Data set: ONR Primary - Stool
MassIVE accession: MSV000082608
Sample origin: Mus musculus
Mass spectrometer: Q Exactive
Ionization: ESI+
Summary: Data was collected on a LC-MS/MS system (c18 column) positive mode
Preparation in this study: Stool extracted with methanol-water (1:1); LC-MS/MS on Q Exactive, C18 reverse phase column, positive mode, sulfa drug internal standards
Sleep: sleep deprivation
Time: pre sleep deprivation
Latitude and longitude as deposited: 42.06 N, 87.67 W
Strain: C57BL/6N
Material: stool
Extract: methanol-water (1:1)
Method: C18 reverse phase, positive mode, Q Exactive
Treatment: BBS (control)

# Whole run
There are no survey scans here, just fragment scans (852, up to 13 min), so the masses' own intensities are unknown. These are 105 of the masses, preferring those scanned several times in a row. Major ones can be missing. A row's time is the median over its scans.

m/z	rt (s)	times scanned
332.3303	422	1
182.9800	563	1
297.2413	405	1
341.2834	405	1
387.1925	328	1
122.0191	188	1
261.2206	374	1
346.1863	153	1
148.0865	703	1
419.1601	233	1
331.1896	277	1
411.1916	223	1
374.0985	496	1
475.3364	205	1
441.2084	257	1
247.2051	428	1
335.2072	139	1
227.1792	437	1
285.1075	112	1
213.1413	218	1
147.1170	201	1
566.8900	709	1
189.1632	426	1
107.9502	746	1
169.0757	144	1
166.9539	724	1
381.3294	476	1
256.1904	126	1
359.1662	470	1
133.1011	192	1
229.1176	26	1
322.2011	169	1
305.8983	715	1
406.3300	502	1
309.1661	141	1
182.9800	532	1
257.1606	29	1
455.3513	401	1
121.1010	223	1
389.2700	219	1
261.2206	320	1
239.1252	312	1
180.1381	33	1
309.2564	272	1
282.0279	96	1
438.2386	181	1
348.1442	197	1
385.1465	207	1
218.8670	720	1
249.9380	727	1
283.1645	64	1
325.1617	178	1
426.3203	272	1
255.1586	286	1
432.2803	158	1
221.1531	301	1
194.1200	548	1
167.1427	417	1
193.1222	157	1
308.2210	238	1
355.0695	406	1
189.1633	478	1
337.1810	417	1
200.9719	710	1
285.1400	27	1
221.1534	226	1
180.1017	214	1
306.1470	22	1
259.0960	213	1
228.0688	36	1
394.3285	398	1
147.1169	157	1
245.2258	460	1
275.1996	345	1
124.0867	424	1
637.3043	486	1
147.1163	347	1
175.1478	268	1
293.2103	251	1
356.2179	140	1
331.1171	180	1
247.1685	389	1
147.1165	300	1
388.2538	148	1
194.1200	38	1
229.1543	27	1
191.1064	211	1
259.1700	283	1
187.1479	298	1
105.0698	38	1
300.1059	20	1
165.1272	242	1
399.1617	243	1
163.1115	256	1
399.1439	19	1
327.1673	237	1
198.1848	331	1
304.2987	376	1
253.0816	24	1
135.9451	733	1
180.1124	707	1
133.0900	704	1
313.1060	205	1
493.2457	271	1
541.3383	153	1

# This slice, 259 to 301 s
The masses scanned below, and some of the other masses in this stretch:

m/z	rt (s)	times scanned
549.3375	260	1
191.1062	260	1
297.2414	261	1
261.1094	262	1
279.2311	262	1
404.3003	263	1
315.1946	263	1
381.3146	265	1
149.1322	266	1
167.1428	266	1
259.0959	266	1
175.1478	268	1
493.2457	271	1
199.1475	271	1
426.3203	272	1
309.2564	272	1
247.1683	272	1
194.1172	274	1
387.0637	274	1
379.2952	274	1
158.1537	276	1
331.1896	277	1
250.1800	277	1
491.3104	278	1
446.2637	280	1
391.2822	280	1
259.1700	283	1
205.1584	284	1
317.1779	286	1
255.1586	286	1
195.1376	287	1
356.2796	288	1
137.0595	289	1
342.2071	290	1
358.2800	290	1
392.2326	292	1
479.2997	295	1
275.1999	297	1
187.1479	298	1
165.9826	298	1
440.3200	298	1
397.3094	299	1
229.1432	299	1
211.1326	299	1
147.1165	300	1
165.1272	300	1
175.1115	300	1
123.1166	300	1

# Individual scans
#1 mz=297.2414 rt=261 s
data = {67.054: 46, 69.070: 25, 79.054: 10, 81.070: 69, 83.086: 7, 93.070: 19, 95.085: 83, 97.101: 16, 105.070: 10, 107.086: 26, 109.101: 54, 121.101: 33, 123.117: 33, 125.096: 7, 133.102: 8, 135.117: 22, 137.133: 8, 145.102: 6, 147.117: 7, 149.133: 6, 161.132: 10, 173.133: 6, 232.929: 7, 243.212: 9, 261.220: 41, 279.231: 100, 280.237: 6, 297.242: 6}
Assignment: A weak lead: FA 18:1;O2, C18H34O4, [M+H-H2O]+. Confidence 0.55.
Assigned peaks: 67.054 = C5H7+ | 69.070 = C5H9+ | 79.054 = C6H7+ | 81.070 = C6H9+ | 83.086 = C6H11+ | 93.070 = C7H9+ | 95.085 = C7H11+ | 97.101 = C7H13+ | 105.070 = C8H9+ | 107.086 = C8H11+ (C10H22O3 lost) | 109.101 = C8H13+ (C10H20O3 lost) | 121.101 = C9H13+ (C9H20O3 lost) | 123.117 = C9H15+ (C9H18O3 lost) | 125.096 = C8H13O+ (C10H20O2 lost) | 133.102 = C10H13+ | 135.117 = C10H15+ (C8H18O3 lost) | 137.133 = C10H17+ (C8H16O3 lost) | 145.102 = C11H13+ | 147.117 = C11H15+ | 161.132 = C12H17+ | 243.212 = C18H27+ (3 H2O lost) | 279.231 = C18H31O2+ (H2O lost) | 297.242 = C18H33O3+ (precursor)

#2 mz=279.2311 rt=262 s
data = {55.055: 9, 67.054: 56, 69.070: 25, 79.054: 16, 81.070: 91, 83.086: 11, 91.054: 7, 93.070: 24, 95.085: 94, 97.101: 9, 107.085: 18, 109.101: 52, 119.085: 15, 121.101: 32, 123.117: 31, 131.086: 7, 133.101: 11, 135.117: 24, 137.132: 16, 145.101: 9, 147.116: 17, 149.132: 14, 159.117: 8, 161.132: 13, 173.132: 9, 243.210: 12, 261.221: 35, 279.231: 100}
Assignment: Elutes with scan 1, and the two masses fit one molecule, C18H34O4, as [M+H-H2O]+ there and [M+H-2H2O]+ here. So this ion is probably C18H31O2+.
Assigned peaks: 55.055 = C4H7+ | 67.054 = C5H7+ | 69.070 = C5H9+ | 79.054 = C6H7+ | 81.070 = C6H9+ (C12H22O2 lost) | 83.086 = C6H11+ (C12H20O2 lost) | 91.054 = C7H7+ (C11H24O2 lost) | 93.070 = C7H9+ (C11H22O2 lost) | 95.085 = C7H11+ (C11H20O2 lost) | 97.101 = C7H13+ (C11H18O2 lost) | 107.085 = C8H11+ (C10H20O2 lost) | 109.101 = C8H13+ (C10H18O2 lost) | 119.085 = C9H11+ (C9H20O2 lost) | 121.101 = C9H13+ (C9H18O2 lost) | 123.117 = C9H15+ (C9H16O2 lost) | 131.086 = C10H11+ | 133.101 = C10H13+ (C8H18O2 lost) | 135.117 = C10H15+ (C8H16O2 lost) | 137.132 = C10H17+ (C8H14O2 lost) | 145.101 = C11H13+ | 147.116 = C11H15+ (C7H16O2 lost) | 149.132 = C11H17+ (C7H14O2 lost) | 161.132 = C12H17+ (C6H14O2 lost) | 243.210 = C18H27+ (2 H2O lost) | 261.221 = C18H29O+ (H2O lost) | 279.231 = C18H31O2+ (precursor)

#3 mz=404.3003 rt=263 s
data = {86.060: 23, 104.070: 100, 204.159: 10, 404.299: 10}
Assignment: Precursor ion composition C21H42NO6+; no structure assigned.
Assigned peaks: 86.060 = C4H8NO+ | 104.070 = C4H10NO2+ | 204.159 = C10H22NO3+ | 404.299 = C21H42NO6+ (precursor)

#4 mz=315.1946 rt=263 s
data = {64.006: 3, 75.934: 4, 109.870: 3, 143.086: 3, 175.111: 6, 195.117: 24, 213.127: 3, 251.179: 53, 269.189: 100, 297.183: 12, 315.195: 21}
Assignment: Composition C20H27O3+; not identified further. Confidence 1.00. Likely class: Prenol lipids.
Assigned peaks: 175.111 = C12H15O+ (C8H12O2 lost) | 195.117 = C15H15+ (C5H12O3 lost) | 251.179 = C19H23+ (CH2O2 + H2O lost) | 269.189 = C19H25O+ (CH2O2 lost) | 297.183 = C20H25O2+ (H2O lost) | 315.195 = C20H27O3+ (precursor)

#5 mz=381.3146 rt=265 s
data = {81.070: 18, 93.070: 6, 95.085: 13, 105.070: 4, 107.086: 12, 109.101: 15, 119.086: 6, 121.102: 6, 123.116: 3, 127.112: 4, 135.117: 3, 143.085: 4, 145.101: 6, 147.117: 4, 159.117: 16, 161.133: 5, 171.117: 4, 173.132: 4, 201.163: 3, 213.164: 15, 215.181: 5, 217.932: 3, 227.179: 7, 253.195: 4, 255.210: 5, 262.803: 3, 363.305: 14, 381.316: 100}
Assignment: Composition C27H41O+; not identified further. Confidence 1.00. Likely class: Steroids and steroid derivatives.
Assigned peaks: 81.070 = C6H9+ | 93.070 = C7H9+ | 95.085 = C7H11+ | 105.070 = C8H9+ | 107.086 = C8H11+ | 109.101 = C8H13+ | 119.086 = C9H11+ | 121.102 = C9H13+ | 123.116 = C9H15+ | 127.112 = C8H15O+ | 135.117 = C10H15+ | 143.085 = C11H11+ | 145.101 = C11H13+ | 147.117 = C11H15+ | 159.117 = C12H15+ | 161.133 = C12H17+ | 171.117 = C13H15+ | 173.132 = C13H17+ | 201.163 = C15H21+ (C12H20O lost) | 213.164 = C16H21+ (C11H20O lost) | 227.179 = C17H23+ (C10H18O lost) | 253.195 = C19H25+ (C8H16O lost) | 255.210 = C19H27+ (C8H14O lost) | 363.305 = C27H39+ (H2O lost) | 381.316 = C27H41O+ (precursor)

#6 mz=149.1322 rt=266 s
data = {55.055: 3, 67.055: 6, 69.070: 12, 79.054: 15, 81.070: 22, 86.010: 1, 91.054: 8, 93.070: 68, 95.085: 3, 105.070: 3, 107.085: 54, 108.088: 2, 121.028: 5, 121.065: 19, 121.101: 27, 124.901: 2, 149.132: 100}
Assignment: Composition C11H17+; not identified further. Confidence 1.00.
Assigned peaks: 55.055 = C4H7+ (C7H10 lost) | 67.055 = C5H7+ (C6H10 lost) | 69.070 = C5H9+ (C6H8 lost) | 79.054 = C6H7+ (C5H10 lost) | 81.070 = C6H9+ (C5H8 lost) | 91.054 = C7H7+ (C4H10 lost) | 93.070 = C7H9+ (C4H8 lost) | 95.085 = C7H11+ (C4H6 lost) | 105.070 = C8H9+ (C3H8 lost) | 107.085 = C8H11+ (C3H6 lost) | 121.101 = C9H13+ (C2H4 lost) | 149.132 = C11H17+ (precursor)

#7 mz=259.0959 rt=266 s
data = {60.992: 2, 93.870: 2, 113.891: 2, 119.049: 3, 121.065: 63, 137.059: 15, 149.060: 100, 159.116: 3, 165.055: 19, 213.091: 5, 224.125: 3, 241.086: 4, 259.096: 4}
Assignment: Best structure, with high confidence: O-Desmethylangolensin, CC(C(=O)c1ccc(O)cc1O)c1ccc(O)cc1 (C15H14O4, [M+H]+). Confidence 0.96. Likely class: Stilbenes.
Chance of each structure for C15H14O4 [M+H]+: O-Desmethylangolensin, CC(C(=O)c1ccc(O)cc1O)c1ccc(O)cc1 (96%) | something else (4%)
Assigned peaks: 121.065 = C8H9O+ (*C(C)c1ccc(O)cc1) | 137.059 = C8H9O2+ (C7H6O2 lost) | 149.060 = C9H9O2+ (*C(=O)C(C)c1ccc(O)cc1) | 165.055 = C9H9O3+ (*C(C)C(=O)c1ccc(O)cc1O) | 213.091 = C14H13O2+ (CH2O2 lost) | 241.086 = C15H13O3+ (H2O lost) | 259.096 = C15H15O4+ (precursor)

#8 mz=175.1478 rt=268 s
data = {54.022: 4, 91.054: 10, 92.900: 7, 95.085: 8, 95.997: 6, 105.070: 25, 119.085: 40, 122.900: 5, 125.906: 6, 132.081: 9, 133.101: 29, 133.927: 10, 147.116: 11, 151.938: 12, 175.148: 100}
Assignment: Composition C13H19+; not identified further. Confidence 1.00.
Assigned peaks: 91.054 = C7H7+ (C6H12 lost) | 95.085 = C7H11+ (C6H8 lost) | 105.070 = C8H9+ (C5H10 lost) | 119.085 = C9H11+ (C4H8 lost) | 133.101 = C10H13+ (C3H6 lost) | 147.116 = C11H15+ (C2H4 lost) | 175.148 = C13H19+ (precursor)

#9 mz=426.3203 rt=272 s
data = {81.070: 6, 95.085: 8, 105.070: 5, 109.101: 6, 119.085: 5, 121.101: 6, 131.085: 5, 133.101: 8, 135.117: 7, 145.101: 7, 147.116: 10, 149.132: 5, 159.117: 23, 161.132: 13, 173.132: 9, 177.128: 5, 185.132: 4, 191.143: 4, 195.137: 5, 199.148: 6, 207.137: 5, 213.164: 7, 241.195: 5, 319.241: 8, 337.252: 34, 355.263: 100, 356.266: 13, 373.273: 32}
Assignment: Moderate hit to cholic acid, CC(CCC(=O)O)C1CCC2C3C(O)CC4CC(O)CCC4(C)C3CC(O)C12C; C24H40O5 as [M+NH4]+. The formula is firmer than the structure. (Lipids and lipid-like molecules / Steroids and steroid derivatives).
Assigned peaks: 81.070 = C6H9+ | 95.085 = C7H11+ | 105.070 = C8H9+ | 109.101 = C8H13+ | 119.085 = C9H11+ | 121.101 = C9H13+ | 131.085 = C10H11+ | 133.101 = C10H13+ | 135.117 = C10H15+ | 145.101 = C11H13+ | 147.116 = C11H15+ | 149.132 = C11H17+ | 159.117 = C12H15+ | 161.132 = C12H17+ | 173.132 = C13H17+ | 185.132 = C14H17+ | 199.148 = C15H19+ | 207.137 = C13H19O2+ | 213.164 = C16H21+ | 337.252 = C24H33O+ | 355.263 = C24H35O2+ | 373.273 = C24H37O3+ (2 H2O + NH3 lost)

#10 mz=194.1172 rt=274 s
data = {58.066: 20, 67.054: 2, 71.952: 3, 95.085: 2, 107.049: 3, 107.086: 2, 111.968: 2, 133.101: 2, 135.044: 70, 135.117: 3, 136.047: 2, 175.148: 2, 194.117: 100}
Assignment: Composition C11H16NO2+; not identified further. Confidence 1.00.
Assigned peaks: 58.066 = C3H8N+ (C8H8O2 lost) | 107.049 = C7H7O+ (C4H9NO lost) | 135.044 = C8H7O2+ (C3H9N lost) | 194.117 = C11H16NO2+ (precursor)

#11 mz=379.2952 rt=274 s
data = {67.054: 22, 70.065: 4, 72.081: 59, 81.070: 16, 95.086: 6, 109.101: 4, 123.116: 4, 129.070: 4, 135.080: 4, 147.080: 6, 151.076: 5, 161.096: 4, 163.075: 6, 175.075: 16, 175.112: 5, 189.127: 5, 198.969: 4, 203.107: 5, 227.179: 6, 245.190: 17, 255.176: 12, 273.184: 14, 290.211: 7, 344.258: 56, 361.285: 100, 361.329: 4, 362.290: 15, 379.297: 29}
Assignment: Likely formula C22H38N2O3 ([M+H]+, ion C22H39N2O3+). Confidence 0.89.
Assigned peaks: 67.054 = C5H7+ | 70.065 = C4H8N+ | 72.081 = C4H10N+ | 81.070 = C6H9+ | 95.086 = C7H11+ | 123.116 = C9H15+ | 129.070 = C10H9+ | 135.080 = C9H11O+ | 147.080 = C10H11O+ | 151.076 = C9H11O2+ | 163.075 = C10H11O2+ | 175.075 = C11H11O2+ | 175.112 = C12H15O+ | 189.127 = C13H17O+ (C9H22N2O2 lost) | 203.107 = C13H15O2+ | 245.190 = C17H25O+ (C5H14N2O2 lost) | 290.211 = C18H28NO2+ (C4H11NO lost) | 344.258 = C22H34NO2+ (H2O + NH3 lost) | 361.285 = C22H37N2O2+ (H2O lost) | 379.297 = C22H39N2O3+ (precursor)

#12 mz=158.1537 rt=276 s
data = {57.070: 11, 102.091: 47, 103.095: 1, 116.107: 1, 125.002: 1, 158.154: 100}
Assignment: Likely formula C9H19NO ([M+H]+, ion C9H20NO+). Confidence 0.98.
Assigned peaks: 57.070 = C4H9+ (C5H11NO lost) | 102.091 = C5H12NO+ (C4H8 lost) | 158.154 = C9H20NO+ (precursor)

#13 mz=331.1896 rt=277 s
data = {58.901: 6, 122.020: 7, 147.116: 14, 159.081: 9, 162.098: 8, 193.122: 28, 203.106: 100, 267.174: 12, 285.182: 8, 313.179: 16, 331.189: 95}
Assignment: Composition C20H27O4+; not identified further. Confidence 0.99.
Assigned peaks: 147.116 = C11H15+ (C9H12O4 lost) | 159.081 = C11H11O+ (C9H16O3 lost) | 193.122 = C12H17O2+ (C8H10O2 lost) | 203.106 = C13H15O2+ (C7H12O2 lost) | 267.174 = C19H23O+ (CH2O2 + H2O lost) | 313.179 = C20H25O3+ (H2O lost) | 331.189 = C20H27O4+ (precursor)

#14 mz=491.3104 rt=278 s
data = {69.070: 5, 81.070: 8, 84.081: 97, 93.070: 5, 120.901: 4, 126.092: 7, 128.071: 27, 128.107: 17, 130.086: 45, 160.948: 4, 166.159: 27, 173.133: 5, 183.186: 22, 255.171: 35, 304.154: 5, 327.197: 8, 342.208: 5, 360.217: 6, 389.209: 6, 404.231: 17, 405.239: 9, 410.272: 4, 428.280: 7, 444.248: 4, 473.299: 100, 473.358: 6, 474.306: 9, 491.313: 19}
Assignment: Tentative composition C27H43N2O6+. Confidence 0.77.
Assigned peaks: 69.070 = C5H9+ | 81.070 = C6H9+ | 84.081 = C5H10N+ | 93.070 = C7H9+ | 126.092 = C7H12NO+ | 128.071 = C6H10NO2+ | 128.107 = C7H14NO+ | 130.086 = C6H12NO2+ | 166.159 = C11H20N+ | 183.186 = C11H23N2+ | 255.171 = C13H23N2O3+ | 304.154 = C17H22NO4+ (C10H21NO2 lost) | 327.197 = C21H27O3+ (C6H16N2O3 lost) | 342.208 = C21H28NO3+ (C6H15NO3 lost) | 360.217 = C21H30NO4+ (C6H13NO2 lost) | 404.231 = C22H32N2O5+• | 405.239 = C22H33N2O5+ (C5H10O lost) | 428.280 = C26H38NO4+ (CH5NO2 lost) | 473.299 = C27H41N2O5+ (H2O lost) | 491.313 = C27H43N2O6+ (precursor)

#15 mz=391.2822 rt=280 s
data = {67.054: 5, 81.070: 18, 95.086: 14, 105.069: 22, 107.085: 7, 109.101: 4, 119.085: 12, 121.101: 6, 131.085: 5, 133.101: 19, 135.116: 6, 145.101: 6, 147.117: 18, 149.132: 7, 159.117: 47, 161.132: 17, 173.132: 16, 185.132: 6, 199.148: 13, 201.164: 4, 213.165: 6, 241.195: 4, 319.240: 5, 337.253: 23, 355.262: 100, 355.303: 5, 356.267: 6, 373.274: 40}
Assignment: Composition C24H39O4+; not identified further. Confidence 1.00. Likely class: Steroids and steroid derivatives.
Assigned peaks: 67.054 = C5H7+ | 81.070 = C6H9+ | 95.086 = C7H11+ | 105.069 = C8H9+ | 107.085 = C8H11+ | 109.101 = C8H13+ | 119.085 = C9H11+ | 121.101 = C9H13+ | 131.085 = C10H11+ | 133.101 = C10H13+ | 135.116 = C10H15+ | 145.101 = C11H13+ | 147.117 = C11H15+ | 149.132 = C11H17+ | 159.117 = C12H15+ | 161.132 = C12H17+ | 173.132 = C13H17+ | 185.132 = C14H17+ | 199.148 = C15H19+ (C9H20O4 lost) | 213.165 = C16H21+ (C8H18O4 lost) | 337.253 = C24H33O+ (3 H2O lost) | 355.262 = C24H35O2+ (2 H2O lost) | 373.274 = C24H37O3+ (H2O lost)

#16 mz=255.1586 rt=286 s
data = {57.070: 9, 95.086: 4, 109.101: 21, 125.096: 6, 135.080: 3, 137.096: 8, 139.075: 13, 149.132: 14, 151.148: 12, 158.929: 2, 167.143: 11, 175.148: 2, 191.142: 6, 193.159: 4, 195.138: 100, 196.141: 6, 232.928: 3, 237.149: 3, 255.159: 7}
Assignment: Composition C14H23O4+; not identified further. Confidence 0.99.
Assigned peaks: 57.070 = C4H9+ (C10H14O4 lost) | 109.101 = C8H13+ (C6H10O4 lost) | 125.096 = C8H13O+ (C6H10O3 lost) | 137.096 = C9H13O+ (C5H10O3 lost) | 139.075 = C8H11O2+ (C6H12O2 lost) | 149.132 = C11H17+ (C3H6O4 lost) | 151.148 = C11H19+ (C3H4O4 lost) | 167.143 = C11H19O+ (C3H4O3 lost) | 191.142 = C13H19O+ (CH2O2 + H2O lost) | 195.138 = C12H19O2+ (C2H4O2 lost) | 255.159 = C14H23O4+ (precursor)

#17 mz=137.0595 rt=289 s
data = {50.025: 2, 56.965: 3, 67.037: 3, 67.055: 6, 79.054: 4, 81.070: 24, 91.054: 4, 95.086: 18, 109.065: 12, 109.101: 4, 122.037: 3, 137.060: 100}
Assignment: Composition C8H9O2+; not identified further. Confidence 1.00.
Assigned peaks: 67.055 = C5H7+ (C3H2O2 lost) | 79.054 = C6H7+ (C2H2O2 lost) | 81.070 = C6H9+ (C2O2 lost) | 91.054 = C7H7+ (CH2O2 lost) | 109.065 = C7H9O+ (CO lost) | 122.037 = C7H6O2+• | 137.060 = C8H9O2+ (precursor)

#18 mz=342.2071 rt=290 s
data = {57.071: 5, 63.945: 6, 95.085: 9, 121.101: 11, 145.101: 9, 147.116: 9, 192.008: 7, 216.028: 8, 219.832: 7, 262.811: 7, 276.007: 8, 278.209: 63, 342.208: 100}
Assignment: Fragments with one fitting formula: 147.116 C11H15+, 145.101 C11H13+, 121.101 C9H13+, 95.085 C7H11+.

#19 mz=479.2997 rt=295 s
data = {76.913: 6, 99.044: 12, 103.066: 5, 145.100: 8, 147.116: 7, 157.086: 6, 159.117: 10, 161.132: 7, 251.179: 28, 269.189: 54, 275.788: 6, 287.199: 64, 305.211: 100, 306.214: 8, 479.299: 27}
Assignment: Likely formula C27H42O7 ([M+H]+, ion C27H43O7+). Confidence 0.95. Likely class: Steroids and steroid derivatives.
Assigned peaks: 99.044 = C5H7O2+ | 145.100 = C11H13+ | 147.116 = C11H15+ | 157.086 = C8H13O3+ | 159.117 = C12H15+ | 161.132 = C12H17+ | 251.179 = C19H23+ | 269.189 = C19H25O+ | 287.199 = C19H27O2+ (C8H16O5 lost) | 305.211 = C19H29O3+ (C8H14O4 lost) | 479.299 = C27H43O7+ (precursor)

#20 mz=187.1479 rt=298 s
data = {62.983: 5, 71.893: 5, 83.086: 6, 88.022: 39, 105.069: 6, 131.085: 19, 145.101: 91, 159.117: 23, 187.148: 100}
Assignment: Composition C14H19+; not identified further. Confidence 1.00.
Assigned peaks: 83.086 = C6H11+ (C8H8 lost) | 105.069 = C8H9+ (C6H10 lost) | 131.085 = C10H11+ (C4H8 lost) | 145.101 = C11H13+ (C3H6 lost) | 159.117 = C12H15+ (C2H4 lost) | 187.148 = C14H19+ (precursor)

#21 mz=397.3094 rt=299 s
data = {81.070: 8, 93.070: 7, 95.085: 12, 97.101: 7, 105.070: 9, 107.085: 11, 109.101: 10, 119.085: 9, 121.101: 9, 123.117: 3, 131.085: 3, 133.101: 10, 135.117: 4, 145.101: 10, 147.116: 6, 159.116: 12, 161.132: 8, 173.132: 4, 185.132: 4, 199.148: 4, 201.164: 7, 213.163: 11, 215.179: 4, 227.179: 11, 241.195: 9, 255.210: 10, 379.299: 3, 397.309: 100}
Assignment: Composition C27H41O2+; not identified further. Confidence 1.00. Likely class: Steroids and steroid derivatives.
Chance of each structure: 3beta,7alpha-Dihydroxy-5-cholestenoate, CC(CCCC(C)C1CCC2C3C(O)C=C4CC(O)CCC4(C)C3CCC12C)C(=O)O as [M+H-2H2O]+ (22%) | CC(CCCC(C)C1CCC2C3C=CC4=CC(O)CCC4(C)C3CCC12C)C(=O)O as [M+H-H2O]+ (4%) | 3beta,4beta-dihydroxycholest-5-en-26-oate, CC(CCCC(C)C1CCC2C3CC=C4C(O)C(O)CCC4(C)C3CCC12C)C(=O)O as [M+H-2H2O]+ (4%) | something else (70%)
Assigned peaks: 81.070 = C6H9+ | 93.070 = C7H9+ | 95.085 = C7H11+ | 97.101 = C7H13+ | 105.070 = C8H9+ | 107.085 = C8H11+ | 109.101 = C8H13+ | 119.085 = C9H11+ | 121.101 = C9H13+ | 123.117 = C9H15+ | 131.085 = C10H11+ | 133.101 = C10H13+ | 135.117 = C10H15+ | 145.101 = C11H13+ | 147.116 = C11H15+ | 159.116 = C12H15+ | 161.132 = C12H17+ | 173.132 = C13H17+ | 185.132 = C14H17+ | 199.148 = C15H19+ (C12H22O2 lost) | 201.164 = C15H21+ (C12H20O2 lost) | 213.163 = C16H21+ (C11H20O2 lost) | 215.179 = C16H23+ (C11H18O2 lost) | 227.179 = C17H23+ (C10H18O2 lost) | 241.195 = C18H25+ (C9H16O2 lost) | 255.210 = C19H27+ (C8H14O2 lost) | 379.299 = C27H39O+ (H2O lost) | 397.309 = C27H41O2+ (precursor)

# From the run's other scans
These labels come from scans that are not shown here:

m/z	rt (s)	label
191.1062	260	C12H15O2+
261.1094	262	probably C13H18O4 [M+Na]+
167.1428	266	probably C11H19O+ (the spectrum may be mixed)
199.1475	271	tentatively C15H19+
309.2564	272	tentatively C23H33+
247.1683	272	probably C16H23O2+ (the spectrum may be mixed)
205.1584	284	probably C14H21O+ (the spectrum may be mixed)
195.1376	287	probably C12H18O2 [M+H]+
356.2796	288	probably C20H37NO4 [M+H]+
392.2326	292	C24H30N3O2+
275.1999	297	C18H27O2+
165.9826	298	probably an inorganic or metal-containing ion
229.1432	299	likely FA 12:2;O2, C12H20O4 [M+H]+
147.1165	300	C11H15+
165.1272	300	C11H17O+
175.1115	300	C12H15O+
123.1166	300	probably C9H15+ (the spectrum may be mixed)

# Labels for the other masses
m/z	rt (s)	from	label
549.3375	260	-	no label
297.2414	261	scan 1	tentatively FA 18:1;O2, C18H34O4 [M+H-H2O]+
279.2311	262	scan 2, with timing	probably [M+H-2H2O]+ of the molecule that gives 297.2414 (tentatively FA 18:1;O2)
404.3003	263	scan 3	C21H42NO6+
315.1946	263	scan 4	C20H27O3+
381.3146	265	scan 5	C27H41O+
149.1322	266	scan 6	C11H17+
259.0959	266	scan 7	O-Desmethylangolensin, C15H14O4 [M+H]+
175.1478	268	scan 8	C13H19+
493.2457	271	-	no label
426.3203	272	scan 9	tentatively cholic acid or an isomer, C24H40O5 [M+NH4]+
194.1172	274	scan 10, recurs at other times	C11H16NO2+ (perhaps background, or a peak's tail)
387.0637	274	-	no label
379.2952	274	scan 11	probably C22H38N2O3 [M+H]+
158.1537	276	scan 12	probably C9H19NO [M+H]+
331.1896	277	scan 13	C20H27O4+
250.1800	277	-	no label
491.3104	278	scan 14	tentatively C27H43N2O6+
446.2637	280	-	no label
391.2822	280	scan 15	C24H39O4+
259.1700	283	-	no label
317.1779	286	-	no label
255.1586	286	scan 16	C14H23O4+
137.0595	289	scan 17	C8H9O2+
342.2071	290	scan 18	no label
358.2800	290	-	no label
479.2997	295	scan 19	probably C27H42O7 [M+H]+
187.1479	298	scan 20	C14H19+
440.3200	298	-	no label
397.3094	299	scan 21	C27H41O2+
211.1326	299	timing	probably [M+H-H2O]+ of the molecule that gives 229.1432 (likely FA 12:2;O2)

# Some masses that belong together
- At 261 s, 2 masses probably come from one molecule, tentatively FA 18:1;O2 (C18H34O4): 297.2414 [M+H-H2O]+ and 279.2311 [M+H-2H2O]+.
- At 299 s, 2 masses probably come from one molecule, likely FA 12:2;O2 (C12H20O4): 229.1432 [M+H]+ and 211.1326 [M+H-H2O]+.